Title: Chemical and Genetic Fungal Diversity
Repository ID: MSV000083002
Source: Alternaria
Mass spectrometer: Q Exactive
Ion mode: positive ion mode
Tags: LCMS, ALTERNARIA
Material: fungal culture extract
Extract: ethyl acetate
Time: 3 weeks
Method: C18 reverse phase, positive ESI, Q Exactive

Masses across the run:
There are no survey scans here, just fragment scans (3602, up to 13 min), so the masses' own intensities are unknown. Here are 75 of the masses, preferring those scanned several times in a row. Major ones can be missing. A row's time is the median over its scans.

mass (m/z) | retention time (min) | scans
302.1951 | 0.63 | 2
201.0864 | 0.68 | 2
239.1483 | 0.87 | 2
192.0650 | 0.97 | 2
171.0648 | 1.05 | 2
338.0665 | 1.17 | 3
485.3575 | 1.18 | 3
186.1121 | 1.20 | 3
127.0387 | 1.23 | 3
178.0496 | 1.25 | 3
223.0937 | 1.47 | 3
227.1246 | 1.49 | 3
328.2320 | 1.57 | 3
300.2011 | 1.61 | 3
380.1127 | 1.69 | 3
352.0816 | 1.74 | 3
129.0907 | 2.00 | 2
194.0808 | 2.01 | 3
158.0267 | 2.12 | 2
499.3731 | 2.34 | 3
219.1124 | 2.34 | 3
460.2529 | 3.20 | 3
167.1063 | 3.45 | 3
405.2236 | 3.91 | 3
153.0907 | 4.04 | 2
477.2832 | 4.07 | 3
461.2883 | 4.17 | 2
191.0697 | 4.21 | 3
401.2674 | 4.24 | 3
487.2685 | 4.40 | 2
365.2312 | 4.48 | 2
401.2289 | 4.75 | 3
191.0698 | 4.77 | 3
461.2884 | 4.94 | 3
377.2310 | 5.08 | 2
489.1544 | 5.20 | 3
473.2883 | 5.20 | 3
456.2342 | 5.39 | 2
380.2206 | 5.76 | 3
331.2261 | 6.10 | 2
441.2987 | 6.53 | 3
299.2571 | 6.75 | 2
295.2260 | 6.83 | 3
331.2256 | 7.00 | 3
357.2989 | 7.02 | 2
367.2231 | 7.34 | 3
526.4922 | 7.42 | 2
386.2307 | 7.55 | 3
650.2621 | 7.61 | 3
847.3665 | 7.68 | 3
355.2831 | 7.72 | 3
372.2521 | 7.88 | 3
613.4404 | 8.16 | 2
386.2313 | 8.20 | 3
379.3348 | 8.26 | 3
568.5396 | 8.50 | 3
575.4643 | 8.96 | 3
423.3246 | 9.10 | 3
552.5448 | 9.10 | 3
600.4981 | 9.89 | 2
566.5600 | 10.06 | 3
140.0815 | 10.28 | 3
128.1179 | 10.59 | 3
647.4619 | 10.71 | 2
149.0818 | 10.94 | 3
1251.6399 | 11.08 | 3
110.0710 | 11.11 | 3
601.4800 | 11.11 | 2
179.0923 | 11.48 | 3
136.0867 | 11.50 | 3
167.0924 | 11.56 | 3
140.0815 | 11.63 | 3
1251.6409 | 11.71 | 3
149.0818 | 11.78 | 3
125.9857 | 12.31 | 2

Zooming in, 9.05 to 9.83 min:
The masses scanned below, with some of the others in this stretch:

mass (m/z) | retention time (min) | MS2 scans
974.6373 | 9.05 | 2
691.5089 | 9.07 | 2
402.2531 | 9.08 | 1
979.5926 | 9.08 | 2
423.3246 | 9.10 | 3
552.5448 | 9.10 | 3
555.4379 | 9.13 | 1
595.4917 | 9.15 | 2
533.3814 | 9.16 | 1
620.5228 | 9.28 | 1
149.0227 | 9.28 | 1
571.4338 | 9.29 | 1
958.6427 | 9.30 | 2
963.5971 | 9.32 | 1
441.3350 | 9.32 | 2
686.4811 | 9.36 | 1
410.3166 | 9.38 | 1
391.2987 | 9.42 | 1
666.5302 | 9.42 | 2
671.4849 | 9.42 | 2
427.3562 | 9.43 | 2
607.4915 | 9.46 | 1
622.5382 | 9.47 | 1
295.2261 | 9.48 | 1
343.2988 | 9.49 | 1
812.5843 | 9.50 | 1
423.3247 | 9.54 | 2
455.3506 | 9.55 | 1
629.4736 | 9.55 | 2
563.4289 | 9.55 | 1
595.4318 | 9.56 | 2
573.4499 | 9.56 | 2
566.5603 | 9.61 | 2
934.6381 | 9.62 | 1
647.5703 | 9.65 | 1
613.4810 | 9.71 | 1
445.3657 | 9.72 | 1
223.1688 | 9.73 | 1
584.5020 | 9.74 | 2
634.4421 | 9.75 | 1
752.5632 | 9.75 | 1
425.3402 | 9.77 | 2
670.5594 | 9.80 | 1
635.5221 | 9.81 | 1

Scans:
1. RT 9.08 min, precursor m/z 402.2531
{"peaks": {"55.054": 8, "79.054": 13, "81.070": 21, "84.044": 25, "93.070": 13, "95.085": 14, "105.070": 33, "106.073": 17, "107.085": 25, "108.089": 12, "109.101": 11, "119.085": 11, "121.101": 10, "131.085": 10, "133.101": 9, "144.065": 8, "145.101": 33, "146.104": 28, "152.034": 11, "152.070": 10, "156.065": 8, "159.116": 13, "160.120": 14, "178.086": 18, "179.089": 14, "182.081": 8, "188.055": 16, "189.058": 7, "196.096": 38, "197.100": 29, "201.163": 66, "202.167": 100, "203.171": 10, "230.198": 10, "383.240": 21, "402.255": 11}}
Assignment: Low-mass fragments fit 145.101 C11H13+, 107.085 C8H11+, 105.070 C8H9+, 84.044 C4H6NO+, 81.070 C6H9+. Commonly read as 84.044 (glutamate or glutamine fragment), though other structures fit.

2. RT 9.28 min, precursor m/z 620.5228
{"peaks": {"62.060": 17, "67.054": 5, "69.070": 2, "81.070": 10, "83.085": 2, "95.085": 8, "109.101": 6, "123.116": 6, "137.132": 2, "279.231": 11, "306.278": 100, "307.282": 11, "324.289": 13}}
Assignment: Fragment formulas: 324.289 C20H38NO2+, 306.278 C20H36NO+, 279.231 C18H31O2+, 62.060 C2H8NO+. Ion formula probably C38H70NO5+.

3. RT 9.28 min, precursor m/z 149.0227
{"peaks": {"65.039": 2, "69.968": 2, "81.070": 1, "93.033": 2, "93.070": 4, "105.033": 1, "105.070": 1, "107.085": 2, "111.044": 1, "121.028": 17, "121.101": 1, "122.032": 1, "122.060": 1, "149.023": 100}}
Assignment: Assigned product ions: 121.028 C7H5O2+, 93.033 C6H5O+, 65.039 C5H5+. The ion is C8H5O3+.

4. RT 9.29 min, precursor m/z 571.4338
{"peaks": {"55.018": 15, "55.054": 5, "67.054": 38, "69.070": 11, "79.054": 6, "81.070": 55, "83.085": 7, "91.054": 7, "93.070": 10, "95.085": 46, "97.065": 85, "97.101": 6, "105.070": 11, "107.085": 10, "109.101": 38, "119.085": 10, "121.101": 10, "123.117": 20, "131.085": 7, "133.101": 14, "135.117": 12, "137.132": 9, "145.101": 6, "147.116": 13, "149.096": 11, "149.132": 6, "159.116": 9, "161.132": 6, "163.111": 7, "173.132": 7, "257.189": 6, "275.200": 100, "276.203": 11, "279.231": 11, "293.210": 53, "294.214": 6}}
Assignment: Ion formula probably C36H59O5+. Another ion of the same compound would help confirm this.

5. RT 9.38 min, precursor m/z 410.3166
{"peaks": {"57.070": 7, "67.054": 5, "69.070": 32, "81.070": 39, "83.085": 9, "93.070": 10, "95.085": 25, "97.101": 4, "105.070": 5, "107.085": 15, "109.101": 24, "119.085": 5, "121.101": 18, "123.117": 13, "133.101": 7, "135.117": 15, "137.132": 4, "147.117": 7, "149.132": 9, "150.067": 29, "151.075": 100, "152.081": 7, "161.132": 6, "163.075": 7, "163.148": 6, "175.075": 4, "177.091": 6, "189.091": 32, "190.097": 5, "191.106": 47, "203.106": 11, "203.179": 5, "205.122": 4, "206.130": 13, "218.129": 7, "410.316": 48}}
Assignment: Peaks explained: 191.106 C12H15O2+, 151.075 C9H11O2+, 81.070 C6H9+. Precursor ion composition C28H42O2+; no structure assigned.

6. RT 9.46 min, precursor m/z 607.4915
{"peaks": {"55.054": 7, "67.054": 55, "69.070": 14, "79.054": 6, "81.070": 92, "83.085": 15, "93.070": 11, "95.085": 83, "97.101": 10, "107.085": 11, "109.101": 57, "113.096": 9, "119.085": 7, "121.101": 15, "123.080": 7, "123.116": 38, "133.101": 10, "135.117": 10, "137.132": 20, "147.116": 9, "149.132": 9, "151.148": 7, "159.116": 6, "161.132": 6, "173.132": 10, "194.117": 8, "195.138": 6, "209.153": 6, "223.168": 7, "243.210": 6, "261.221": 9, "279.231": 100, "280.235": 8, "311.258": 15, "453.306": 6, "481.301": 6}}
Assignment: Fragments: 279.231 C18H31O2+, 81.070 C6H9+. Ion formula probably C37H67O6+.

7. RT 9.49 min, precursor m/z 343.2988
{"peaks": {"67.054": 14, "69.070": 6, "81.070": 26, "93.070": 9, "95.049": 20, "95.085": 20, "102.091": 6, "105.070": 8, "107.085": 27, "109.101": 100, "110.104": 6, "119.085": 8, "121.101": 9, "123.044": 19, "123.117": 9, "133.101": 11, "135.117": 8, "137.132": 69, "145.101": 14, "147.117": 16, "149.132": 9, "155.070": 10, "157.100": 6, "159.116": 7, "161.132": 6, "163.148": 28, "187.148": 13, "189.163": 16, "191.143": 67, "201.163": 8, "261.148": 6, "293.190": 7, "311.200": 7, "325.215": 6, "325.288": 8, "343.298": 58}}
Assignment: Fragments: 191.143 C13H19O+, 163.148 C12H19+, 137.132 C10H17+, 109.101 C8H13+, 107.085 C8H11+, 81.070 C6H9+. The ion is C24H39O+.

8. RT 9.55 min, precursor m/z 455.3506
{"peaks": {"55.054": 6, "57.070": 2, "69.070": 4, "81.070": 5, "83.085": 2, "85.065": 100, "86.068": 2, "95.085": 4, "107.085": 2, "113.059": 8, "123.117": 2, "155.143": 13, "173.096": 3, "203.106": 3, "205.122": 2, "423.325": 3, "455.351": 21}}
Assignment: Peaks explained: 155.143 C10H19O+, 85.065 C5H9O+. The ion is C30H47O3+.

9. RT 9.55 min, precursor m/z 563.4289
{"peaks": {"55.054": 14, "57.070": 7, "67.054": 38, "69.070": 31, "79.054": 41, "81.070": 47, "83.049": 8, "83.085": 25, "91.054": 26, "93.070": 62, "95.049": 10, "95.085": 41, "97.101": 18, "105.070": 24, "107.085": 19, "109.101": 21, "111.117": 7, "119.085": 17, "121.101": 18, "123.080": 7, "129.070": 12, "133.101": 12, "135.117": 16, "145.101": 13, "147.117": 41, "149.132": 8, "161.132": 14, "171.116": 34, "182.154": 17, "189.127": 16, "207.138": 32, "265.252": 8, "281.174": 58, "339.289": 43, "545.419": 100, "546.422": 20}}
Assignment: Assigned product ions: 545.419 C34H57O5+, 339.289 C21H39O3+, 281.174 C16H25O4+, 93.070 C7H9+, 81.070 C6H9+, 79.054 C6H7+. Ion formula probably C34H59O6+.

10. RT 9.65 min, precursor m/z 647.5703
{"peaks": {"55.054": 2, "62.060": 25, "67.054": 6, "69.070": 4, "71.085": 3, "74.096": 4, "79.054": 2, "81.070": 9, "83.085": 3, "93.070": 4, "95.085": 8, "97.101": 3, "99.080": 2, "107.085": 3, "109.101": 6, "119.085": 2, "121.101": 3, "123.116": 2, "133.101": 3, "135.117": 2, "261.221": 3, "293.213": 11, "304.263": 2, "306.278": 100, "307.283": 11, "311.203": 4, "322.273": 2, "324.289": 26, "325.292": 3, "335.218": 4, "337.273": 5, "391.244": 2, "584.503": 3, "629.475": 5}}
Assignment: Low-mass fragments fit 109.101 C8H13+, 95.085 C7H11+, 81.070 C6H9+, 67.054 C5H7+, 62.060 C2H8NO+. Formula candidates: C40H75N2O4+, score 0.42.

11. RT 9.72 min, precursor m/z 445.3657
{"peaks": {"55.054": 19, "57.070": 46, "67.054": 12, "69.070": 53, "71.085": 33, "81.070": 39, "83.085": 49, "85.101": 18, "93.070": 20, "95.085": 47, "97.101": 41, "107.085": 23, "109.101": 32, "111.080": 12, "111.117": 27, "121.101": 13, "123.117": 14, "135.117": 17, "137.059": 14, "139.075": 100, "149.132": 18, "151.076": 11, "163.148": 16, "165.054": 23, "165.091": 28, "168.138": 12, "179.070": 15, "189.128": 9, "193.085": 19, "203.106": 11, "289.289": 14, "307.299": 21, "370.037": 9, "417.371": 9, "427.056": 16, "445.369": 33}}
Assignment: Fragment formulas: 139.075 C8H11O2+, 97.101 C7H13+, 95.085 C7H11+, 83.085 C6H11+, 69.070 C5H9+, 57.070 C4H9+. The ion is C29H49O3+.

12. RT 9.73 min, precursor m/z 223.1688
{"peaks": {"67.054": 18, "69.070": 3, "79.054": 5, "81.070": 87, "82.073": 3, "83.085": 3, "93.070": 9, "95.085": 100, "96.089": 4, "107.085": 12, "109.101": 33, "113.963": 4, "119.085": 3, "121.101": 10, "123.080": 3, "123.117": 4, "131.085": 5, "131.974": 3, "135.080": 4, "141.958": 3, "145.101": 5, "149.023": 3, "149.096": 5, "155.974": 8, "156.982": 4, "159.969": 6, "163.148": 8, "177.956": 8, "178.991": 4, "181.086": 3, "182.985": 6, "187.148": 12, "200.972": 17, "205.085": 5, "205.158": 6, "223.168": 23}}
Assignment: Assigned ions: 109.101 C8H13+, 95.085 C7H11+, 81.070 C6H9+. The ion is C14H23O2+.

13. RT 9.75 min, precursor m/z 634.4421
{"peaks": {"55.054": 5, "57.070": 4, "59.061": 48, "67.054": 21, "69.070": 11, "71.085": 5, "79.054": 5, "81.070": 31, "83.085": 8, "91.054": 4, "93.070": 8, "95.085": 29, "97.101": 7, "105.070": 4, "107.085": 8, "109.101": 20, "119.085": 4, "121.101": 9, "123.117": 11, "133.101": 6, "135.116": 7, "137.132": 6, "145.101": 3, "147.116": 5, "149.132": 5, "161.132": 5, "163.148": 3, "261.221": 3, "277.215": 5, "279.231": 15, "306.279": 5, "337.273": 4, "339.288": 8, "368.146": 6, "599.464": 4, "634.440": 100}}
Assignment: Low-mass fragments fit 109.101 C8H13+, 95.085 C7H11+, 81.070 C6H9+, 67.054 C5H7+, 59.061 C2H7N2+. Formula candidates: C35H60N3O7+, score 0.08.

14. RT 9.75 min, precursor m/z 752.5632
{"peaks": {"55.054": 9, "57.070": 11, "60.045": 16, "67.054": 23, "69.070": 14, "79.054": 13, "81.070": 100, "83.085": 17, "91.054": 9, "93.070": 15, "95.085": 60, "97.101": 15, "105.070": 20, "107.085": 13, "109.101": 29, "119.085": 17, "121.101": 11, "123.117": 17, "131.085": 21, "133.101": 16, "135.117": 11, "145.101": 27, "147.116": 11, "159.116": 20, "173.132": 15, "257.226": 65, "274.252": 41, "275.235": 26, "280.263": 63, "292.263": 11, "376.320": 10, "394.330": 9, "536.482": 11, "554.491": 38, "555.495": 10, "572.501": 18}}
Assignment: Losses from the precursor: C6H12O6 to 572.501. Assigned ions: 554.491 C37H64NO2+, 280.263 C18H34NO+, 274.252 C19H32N+, 257.226 C19H29+, 95.085 C7H11+, 81.070 C6H9+. Likely the lipid HexCer 37:4;O3 (C43H77NO9, [M+H]+).

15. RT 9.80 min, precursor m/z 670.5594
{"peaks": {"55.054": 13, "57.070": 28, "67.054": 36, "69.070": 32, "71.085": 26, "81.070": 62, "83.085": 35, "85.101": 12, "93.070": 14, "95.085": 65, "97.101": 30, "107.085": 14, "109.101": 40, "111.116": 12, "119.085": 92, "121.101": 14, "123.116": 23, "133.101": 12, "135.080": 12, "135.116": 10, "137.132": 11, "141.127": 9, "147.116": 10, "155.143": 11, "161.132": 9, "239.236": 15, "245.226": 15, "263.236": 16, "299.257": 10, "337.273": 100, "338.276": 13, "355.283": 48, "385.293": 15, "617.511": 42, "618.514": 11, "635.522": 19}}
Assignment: Assigned ions: 617.511 C39H69O5+, 355.283 C21H39O4+, 337.273 C21H37O3+, 119.085 C9H11+, 95.085 C7H11+, 81.070 C6H9+. The ion is C39H76NO7+.

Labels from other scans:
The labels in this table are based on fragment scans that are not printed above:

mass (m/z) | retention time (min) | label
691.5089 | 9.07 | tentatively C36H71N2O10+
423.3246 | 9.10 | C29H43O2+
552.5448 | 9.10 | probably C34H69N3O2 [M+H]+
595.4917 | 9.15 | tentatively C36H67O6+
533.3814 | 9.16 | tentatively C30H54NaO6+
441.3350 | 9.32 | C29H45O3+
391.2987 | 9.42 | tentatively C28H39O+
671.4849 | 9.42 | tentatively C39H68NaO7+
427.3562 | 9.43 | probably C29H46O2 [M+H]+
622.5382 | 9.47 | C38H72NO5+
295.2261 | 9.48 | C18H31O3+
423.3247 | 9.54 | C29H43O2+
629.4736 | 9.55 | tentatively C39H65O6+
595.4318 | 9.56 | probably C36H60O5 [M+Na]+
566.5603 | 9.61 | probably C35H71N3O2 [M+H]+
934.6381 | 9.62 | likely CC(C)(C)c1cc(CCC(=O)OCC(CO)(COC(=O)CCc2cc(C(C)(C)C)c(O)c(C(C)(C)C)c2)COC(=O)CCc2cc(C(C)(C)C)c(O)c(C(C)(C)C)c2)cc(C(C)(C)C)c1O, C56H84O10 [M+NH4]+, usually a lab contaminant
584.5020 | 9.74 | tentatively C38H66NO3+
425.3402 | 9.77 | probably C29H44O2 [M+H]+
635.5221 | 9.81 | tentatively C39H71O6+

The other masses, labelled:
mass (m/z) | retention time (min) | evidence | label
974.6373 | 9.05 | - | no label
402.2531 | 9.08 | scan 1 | no label
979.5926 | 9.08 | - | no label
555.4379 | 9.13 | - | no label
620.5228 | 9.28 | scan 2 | tentatively C38H70NO5+
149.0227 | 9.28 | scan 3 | C8H5O3+
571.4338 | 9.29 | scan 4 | tentatively C36H59O5+
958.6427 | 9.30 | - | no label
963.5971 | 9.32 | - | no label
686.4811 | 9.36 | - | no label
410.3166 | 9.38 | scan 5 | C28H42O2+
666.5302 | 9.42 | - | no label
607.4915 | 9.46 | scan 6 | tentatively C37H67O6+
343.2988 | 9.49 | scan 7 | C24H39O+
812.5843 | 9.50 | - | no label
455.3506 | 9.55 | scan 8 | C30H47O3+
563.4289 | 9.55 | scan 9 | tentatively C34H59O6+
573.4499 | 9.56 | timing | probably [M+H]+ of the molecule that gives 595.4318 (C36H60O5)
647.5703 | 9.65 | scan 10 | no label
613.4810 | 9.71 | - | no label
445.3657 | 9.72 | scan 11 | C29H49O3+
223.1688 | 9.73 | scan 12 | C14H23O2+
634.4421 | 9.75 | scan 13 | no label
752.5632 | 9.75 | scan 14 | likely HexCer 37:4;O3, C43H77NO9 [M+H]+
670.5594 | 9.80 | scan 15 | C39H76NO7+

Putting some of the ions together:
- At 9.56 min, 2 masses probably come from one molecule, C36H60O5: 595.4318 [M+Na]+ and 573.4499 [M+H]+.